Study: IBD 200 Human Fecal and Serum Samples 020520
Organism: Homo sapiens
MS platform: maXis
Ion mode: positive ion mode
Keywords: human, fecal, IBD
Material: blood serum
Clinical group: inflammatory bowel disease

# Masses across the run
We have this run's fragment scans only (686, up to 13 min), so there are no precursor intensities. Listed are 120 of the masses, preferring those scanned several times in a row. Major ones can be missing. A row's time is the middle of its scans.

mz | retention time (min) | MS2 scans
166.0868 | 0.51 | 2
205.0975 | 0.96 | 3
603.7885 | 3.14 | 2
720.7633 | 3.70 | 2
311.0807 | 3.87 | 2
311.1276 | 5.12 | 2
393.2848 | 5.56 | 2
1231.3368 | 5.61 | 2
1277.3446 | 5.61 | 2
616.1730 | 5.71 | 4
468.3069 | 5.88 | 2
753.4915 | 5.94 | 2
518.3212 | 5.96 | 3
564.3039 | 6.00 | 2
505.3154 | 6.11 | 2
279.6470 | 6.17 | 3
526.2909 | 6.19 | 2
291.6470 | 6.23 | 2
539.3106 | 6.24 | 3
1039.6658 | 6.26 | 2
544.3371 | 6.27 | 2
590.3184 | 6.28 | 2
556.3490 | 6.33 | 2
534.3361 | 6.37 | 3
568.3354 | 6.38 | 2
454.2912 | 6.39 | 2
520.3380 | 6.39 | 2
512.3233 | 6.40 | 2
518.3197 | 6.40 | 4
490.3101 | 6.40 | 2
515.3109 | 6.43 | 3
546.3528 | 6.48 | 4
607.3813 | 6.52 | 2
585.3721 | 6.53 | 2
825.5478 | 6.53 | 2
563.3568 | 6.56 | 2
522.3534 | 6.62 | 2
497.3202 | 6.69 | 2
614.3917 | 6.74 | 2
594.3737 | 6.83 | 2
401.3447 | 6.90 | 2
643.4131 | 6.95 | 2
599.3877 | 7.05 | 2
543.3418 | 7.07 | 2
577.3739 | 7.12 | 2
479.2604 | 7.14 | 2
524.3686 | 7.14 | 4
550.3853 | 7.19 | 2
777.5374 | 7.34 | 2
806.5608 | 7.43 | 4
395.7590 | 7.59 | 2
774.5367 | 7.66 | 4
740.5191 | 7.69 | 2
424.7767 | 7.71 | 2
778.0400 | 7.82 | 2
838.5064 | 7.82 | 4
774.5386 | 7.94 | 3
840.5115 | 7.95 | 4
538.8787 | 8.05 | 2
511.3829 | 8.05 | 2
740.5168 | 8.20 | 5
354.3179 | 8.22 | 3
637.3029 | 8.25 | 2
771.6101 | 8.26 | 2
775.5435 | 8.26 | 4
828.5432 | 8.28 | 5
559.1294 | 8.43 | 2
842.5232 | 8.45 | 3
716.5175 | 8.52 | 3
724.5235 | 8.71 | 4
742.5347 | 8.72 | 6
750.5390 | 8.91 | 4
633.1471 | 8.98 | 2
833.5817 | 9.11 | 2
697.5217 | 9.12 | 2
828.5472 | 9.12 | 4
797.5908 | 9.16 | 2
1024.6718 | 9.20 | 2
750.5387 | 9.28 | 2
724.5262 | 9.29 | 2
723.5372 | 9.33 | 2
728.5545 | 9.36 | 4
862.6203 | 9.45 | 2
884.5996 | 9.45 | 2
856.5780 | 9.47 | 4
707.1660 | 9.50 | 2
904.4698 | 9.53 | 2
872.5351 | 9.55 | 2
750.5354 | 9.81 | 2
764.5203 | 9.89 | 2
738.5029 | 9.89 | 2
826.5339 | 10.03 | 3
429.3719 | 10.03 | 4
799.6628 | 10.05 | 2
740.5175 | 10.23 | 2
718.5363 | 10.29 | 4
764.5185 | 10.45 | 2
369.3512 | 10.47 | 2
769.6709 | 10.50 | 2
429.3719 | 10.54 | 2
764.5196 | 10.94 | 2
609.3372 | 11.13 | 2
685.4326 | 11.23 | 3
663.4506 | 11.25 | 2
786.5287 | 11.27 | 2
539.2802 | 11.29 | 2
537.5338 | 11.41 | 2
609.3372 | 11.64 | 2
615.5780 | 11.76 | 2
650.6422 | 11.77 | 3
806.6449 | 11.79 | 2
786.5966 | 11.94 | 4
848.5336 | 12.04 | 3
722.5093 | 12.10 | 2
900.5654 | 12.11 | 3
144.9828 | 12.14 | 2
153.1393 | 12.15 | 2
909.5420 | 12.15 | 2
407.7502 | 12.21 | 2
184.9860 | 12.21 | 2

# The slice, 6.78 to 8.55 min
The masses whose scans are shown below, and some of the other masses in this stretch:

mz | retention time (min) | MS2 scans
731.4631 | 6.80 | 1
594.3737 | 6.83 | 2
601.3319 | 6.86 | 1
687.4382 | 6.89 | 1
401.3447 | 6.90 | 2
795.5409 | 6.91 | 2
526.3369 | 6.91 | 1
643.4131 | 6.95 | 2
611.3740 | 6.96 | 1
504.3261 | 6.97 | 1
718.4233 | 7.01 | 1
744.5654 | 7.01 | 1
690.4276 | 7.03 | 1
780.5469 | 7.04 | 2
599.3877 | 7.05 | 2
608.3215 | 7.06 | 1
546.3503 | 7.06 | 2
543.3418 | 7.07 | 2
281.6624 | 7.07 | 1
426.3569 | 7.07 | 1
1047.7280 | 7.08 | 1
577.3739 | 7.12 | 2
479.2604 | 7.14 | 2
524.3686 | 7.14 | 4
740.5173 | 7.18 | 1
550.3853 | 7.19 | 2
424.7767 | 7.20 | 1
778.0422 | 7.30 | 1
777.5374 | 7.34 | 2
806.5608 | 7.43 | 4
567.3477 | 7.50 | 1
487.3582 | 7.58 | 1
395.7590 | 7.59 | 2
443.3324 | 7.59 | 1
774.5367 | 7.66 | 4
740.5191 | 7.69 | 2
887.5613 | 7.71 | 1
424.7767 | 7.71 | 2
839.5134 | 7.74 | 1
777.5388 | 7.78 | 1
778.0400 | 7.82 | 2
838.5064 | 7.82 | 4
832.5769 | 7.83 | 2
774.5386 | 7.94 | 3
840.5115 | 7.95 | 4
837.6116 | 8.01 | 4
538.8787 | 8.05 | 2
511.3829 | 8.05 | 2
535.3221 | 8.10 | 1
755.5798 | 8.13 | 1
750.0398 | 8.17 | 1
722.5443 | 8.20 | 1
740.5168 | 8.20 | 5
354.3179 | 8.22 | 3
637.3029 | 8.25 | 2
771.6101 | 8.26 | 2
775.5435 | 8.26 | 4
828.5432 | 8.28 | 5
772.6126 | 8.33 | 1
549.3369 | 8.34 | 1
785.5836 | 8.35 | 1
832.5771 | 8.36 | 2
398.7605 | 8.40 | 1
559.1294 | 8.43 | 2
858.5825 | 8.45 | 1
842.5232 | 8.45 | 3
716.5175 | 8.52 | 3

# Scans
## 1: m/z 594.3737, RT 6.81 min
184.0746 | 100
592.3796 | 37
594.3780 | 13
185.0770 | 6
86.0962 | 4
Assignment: Ion C29H57NO9P+, likely [M+H]+ of C29H56NO9P; structure open.
Peak formulas, by exact mass:
  86.0962 C5H12N+
  594.3780 C29H57NO9P+ precursor

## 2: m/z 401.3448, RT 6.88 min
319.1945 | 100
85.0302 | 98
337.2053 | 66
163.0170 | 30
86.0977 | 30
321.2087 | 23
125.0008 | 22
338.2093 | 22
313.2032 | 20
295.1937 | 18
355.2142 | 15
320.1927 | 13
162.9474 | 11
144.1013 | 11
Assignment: Low-mass fragments fit 86.0977 C5H12N+, 85.0302 C4H5O2+.

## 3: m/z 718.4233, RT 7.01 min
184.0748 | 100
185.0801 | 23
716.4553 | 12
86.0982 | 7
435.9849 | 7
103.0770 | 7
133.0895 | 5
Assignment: Tentatively the lipid PC 28:4;O3 (C36H64NO11P, [M+H]+).
Peak formulas, by exact mass:
  103.0770 C5H11O2+

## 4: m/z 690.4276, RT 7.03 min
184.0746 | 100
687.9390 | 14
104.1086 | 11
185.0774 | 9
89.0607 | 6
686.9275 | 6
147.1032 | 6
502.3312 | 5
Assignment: Tentatively the lipid PS 29:2 (C35H64NO10P, [M+H]+).
Peak formulas, by exact mass:
  104.1086 C5H14NO+
  147.1032 C7H15O3+

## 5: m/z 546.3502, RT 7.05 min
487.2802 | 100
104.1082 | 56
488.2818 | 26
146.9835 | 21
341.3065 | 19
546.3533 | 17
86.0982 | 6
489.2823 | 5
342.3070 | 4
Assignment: Lipid LPC 18:0 (C26H54NO7P, [M+Na]+), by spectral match.
Peak formulas, by exact mass:
  86.0982 C5H12N+
  104.1082 C5H14NO+
  146.9835 C2H5NaO4P+
  341.3065 C21H41O3+
  546.3533 C26H54NNaO7P+ precursor

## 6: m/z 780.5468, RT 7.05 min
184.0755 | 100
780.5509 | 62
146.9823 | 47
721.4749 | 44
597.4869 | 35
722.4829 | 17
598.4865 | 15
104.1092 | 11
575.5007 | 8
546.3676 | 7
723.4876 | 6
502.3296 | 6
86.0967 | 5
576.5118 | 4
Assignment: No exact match. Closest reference: PC 36:1 ([M+Na]+ 810.5983), shifted by -30.0470 (-C2H6). Likely C42H80NO8P, observed as [M+Na]+. The scaffold is a hypothesis.
Peak formulas, by exact mass:
  146.9823 C2H5NaO4P+
  722.4829 C38H70NNaO8P+
  780.5509 C42H80NNaO8P+ precursor

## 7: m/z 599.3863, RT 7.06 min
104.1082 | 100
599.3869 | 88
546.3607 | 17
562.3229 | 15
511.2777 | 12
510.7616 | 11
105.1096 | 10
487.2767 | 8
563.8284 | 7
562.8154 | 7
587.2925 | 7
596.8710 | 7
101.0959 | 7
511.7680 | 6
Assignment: Low-mass fragments fit 104.1082 C5H14NO+.

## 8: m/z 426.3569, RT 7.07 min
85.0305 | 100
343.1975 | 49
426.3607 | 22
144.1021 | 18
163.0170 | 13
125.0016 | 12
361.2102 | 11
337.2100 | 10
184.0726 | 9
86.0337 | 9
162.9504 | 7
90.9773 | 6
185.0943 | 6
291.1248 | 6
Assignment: Tentative composition C25H48NO4+. A better scan would help confirm this. Some main peaks are unassigned, so the spectrum may be mixed.

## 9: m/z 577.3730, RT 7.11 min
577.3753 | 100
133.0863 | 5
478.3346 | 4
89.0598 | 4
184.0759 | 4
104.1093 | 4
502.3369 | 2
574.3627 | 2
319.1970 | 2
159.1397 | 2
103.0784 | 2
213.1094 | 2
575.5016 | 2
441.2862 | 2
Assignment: Low-mass fragments fit 159.1397 C9H19O2+, 89.0598 C4H9O2+.

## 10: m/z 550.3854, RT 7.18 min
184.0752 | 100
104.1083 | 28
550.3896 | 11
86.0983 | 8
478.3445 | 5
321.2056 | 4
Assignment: Fragments are those of a lysophosphatidylcholine. Mass fits LPC 20:1, C28H56NO7P, as [M+H]+.
Peak formulas, by exact mass:
  104.1083 C5H14NO+
  550.3896 C28H57NO7P+ precursor

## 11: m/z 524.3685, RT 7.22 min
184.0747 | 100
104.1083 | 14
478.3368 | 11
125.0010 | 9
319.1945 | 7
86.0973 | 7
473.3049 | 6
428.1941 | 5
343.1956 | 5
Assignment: Level 3: LPC 18:0 | C26H54NO7P | [M+H]+.
Peak formulas, by exact mass:
  86.0973 C5H12N+
  104.1083 C5H14NO+
  125.0010 C2H6O4P+

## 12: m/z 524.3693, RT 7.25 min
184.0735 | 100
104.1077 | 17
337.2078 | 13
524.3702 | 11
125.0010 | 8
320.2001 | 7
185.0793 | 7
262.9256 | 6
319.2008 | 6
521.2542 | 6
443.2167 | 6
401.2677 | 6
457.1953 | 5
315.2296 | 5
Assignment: Level 3: LPC 18:0 | C26H54NO7P | [M+H]+.
Peak formulas, by exact mass:
  104.1077 C5H14NO+
  125.0010 C2H6O4P+
  320.2001 C15H31NO4P+
  401.2677 C18H42O7P+
  524.3702 C26H55NO7P+ precursor

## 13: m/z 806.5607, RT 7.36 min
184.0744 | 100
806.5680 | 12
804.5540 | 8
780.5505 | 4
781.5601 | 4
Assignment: Ion C46H81NO8P+, likely [M+H]+ of C46H80NO8P; structure open. Likely class: Glycerophospholipids.

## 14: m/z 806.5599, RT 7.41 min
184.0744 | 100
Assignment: Ion C46H81NO8P+, likely [M+H]+ of C46H80NO8P; structure open.

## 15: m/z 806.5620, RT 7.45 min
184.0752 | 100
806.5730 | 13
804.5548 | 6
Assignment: Ion C46H81NO8P+, likely [M+H]+ of C46H80NO8P; structure open.

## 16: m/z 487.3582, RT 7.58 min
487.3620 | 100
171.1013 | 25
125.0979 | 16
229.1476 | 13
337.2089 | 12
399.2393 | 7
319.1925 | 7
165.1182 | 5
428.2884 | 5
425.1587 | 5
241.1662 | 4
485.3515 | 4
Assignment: Mass differences fit C3H9N to 428.2884. Low-mass fragments fit 125.0979 C8H13O+.

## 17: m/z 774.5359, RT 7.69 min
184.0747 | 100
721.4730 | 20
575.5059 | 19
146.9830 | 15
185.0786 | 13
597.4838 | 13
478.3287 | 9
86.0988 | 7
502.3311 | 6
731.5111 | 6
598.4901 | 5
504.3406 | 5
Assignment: Ion formula C45H77NO7P+; adduct and structure open. Likely class: Glycerophospholipids.
Peak formulas, by exact mass:
  502.3311 C26H49NO6P+
  575.5059 C37H67O4+
  731.5111 C43H72O7P+

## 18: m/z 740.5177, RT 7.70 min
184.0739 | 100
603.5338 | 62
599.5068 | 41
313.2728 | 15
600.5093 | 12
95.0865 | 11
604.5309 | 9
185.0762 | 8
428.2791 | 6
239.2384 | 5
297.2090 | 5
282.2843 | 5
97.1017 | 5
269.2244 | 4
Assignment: Ion formula C41H75NO8P+; adduct and structure open.
Peak formulas, by exact mass:
  95.0865 C7H11+
  97.1017 C7H13+
  239.2384 C16H31O+
  297.2090 C17H29O4+
  428.2791 C19H43NO7P+
  599.5068 C39H67O4+

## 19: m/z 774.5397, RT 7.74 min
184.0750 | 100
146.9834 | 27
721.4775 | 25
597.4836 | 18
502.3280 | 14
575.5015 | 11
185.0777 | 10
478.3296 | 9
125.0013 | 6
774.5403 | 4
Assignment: Ion formula C45H77NO7P+; adduct and structure open.
Peak formulas, by exact mass:
  125.0013 C2H6O4P+
  502.3280 C30H47O4P+•

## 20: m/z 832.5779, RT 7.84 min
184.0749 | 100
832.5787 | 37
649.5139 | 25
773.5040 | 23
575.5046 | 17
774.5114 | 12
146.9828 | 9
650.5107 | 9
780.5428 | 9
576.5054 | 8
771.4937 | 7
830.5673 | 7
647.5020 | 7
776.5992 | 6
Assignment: Tentative composition C46H84NNaO8P+. Likely class: Glycerophospholipids.
Peak formulas, by exact mass:
  146.9828 C2H5NaO4P+
  575.5046 C35H68NaO4+
  774.5114 C42H74NNaO8P+

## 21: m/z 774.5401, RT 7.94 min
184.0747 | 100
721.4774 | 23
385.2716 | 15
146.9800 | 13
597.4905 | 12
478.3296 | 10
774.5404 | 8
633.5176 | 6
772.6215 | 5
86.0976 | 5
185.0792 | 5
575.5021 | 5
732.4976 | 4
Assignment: Ion formula C45H77NO7P+; adduct and structure open.
Peak formulas, by exact mass:
  86.0976 C5H12N+

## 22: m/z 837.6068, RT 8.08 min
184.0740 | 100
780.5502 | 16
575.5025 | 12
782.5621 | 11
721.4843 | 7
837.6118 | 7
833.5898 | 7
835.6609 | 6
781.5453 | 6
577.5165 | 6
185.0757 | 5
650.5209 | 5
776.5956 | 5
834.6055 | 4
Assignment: Tentatively the lipid PC 36:1;O3 (C44H86NO11P, [M+H]+). What was isolated is the M+1 isotope of that ion.

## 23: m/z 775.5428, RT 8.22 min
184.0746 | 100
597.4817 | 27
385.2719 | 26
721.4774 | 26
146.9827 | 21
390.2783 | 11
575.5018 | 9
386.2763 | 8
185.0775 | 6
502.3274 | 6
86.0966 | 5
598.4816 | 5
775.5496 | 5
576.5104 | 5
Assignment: Tentative composition C45H77NO7P+. What was isolated is the M+1 isotope of that ion.

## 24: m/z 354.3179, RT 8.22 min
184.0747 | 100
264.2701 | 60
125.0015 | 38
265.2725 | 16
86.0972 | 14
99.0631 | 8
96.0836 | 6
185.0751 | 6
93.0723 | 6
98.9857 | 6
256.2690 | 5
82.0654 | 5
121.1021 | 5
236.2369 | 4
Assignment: Low-mass fragments fit 86.0972 C5H12N+, 82.0654 C5H8N+.

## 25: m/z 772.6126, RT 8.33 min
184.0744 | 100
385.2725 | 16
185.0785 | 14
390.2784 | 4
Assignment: Probably PC O-36:2, C44H86NO7P, as [M+H]+.
Peak formulas, by exact mass:
  385.2725 C18H42O6P+
  390.2784 C20H41NO4P+

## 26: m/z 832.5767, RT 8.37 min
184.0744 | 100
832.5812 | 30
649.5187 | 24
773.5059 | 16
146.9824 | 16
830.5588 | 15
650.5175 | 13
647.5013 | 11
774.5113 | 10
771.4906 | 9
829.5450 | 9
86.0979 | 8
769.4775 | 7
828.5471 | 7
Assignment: Ion C48H83NO8P+, likely [M+H]+ of C48H82NO8P; structure open. A better scan would help confirm this.
Peak formulas, by exact mass:
  86.0979 C5H12N+
  774.5113 C44H73NO8P+

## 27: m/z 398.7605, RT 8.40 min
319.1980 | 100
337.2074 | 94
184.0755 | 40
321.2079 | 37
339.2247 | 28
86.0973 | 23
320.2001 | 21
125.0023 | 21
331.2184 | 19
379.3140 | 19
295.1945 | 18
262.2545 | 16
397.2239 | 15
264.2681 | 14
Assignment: Low-mass fragments fit 86.0973 C5H12N+.

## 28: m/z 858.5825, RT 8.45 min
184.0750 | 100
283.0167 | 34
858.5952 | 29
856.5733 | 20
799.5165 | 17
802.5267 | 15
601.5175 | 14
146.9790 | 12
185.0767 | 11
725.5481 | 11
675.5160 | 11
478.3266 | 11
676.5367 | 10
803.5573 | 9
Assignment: Ion C46H85NO11P+, likely [M+H]+ of C46H84NO11P; structure open.
Peak formulas, by exact mass:
  283.0167 C15H8O4P+
  478.3266 C28H47O4P+•
  675.5160 C41H72O5P+
  799.5165 C43H76O11P+
  802.5267 C42H77NO11P+
  858.5952 C46H85NO11P+ precursor

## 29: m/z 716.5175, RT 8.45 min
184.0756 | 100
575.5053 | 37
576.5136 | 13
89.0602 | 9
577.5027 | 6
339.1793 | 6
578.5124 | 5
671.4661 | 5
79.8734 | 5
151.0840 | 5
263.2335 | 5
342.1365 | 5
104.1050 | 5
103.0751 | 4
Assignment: Ion formula C39H75NO8P+; adduct and structure open.
Peak formulas, by exact mass:
  575.5053 C37H67O4+
  576.5136 C33H71NO4P+
  577.5027 C33H70O5P+

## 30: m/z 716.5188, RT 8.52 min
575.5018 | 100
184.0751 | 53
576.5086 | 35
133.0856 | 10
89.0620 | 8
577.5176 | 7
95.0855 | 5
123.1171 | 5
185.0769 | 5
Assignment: Ion formula C39H75NO8P+; adduct and structure open.
Peak formulas, by exact mass:
  95.0855 C7H11+
  123.1171 C9H15+

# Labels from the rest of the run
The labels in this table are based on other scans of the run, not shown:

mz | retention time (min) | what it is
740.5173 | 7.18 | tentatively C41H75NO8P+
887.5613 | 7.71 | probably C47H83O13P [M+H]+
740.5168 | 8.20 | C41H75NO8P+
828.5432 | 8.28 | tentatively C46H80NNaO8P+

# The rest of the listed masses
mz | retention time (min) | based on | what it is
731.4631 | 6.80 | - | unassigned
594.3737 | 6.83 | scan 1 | probably C29H56NO9P [M+H]+
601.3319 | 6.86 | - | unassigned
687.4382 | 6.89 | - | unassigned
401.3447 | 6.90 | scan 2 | unassigned
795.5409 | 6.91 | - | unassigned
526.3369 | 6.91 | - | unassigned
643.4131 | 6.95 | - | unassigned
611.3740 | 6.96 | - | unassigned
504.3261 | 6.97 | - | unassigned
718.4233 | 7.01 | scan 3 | tentatively PC 28:4;O3, C36H64NO11P [M+H]+
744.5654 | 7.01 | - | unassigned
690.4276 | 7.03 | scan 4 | tentatively PS 29:2, C35H64NO10P [M+H]+
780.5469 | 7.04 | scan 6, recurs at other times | probably C42H80NO8P [M+Na]+ (perhaps background, or a peak's tail)
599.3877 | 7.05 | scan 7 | unassigned
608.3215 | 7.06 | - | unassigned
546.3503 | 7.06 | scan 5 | putatively LPC 18:0, C26H54NO7P [M+Na]+
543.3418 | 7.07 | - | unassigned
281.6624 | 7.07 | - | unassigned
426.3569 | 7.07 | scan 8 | tentatively C25H48NO4+ (the spectrum may be mixed)
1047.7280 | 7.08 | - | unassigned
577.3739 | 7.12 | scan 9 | unassigned
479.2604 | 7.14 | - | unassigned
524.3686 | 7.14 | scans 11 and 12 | LPC 18:0, C26H54NO7P [M+H]+
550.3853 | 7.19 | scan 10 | LPC 20:1, C28H56NO7P [M+H]+
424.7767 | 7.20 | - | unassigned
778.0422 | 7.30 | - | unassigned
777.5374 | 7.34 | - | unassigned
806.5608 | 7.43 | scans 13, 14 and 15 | probably C46H80NO8P [M+H]+
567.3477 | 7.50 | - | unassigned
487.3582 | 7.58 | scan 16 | unassigned
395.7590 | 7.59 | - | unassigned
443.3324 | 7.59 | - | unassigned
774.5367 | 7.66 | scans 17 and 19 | C45H77NO7P+
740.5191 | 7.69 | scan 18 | C41H75NO8P+
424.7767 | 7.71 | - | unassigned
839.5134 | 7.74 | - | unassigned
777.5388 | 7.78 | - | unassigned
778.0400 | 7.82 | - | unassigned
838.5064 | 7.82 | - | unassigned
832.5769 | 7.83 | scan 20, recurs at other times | tentatively C46H84NNaO8P+ (perhaps background, or a peak's tail)
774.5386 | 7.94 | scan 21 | C45H77NO7P+
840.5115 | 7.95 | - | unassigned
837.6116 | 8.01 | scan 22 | perhaps an isotope peak of C44H87NO11P+
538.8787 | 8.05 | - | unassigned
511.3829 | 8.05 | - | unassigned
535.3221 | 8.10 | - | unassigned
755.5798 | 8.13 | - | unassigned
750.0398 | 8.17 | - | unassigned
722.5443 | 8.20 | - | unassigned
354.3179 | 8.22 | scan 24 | unassigned
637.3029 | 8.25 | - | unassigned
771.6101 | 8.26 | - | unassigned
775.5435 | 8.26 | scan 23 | perhaps an isotope peak of C45H77NO7P+
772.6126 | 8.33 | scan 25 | likely PC O-36:2, C44H86NO7P [M+H]+
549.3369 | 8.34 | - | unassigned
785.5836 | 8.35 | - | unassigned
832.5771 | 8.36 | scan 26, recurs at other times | probably C48H82NO8P [M+H]+ (perhaps background, or a peak's tail)
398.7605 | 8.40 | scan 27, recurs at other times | unassigned (perhaps background, or a peak's tail)
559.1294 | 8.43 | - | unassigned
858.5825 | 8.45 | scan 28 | probably C46H84NO11P [M+H]+
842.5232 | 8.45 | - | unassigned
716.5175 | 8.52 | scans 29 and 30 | C39H75NO8P+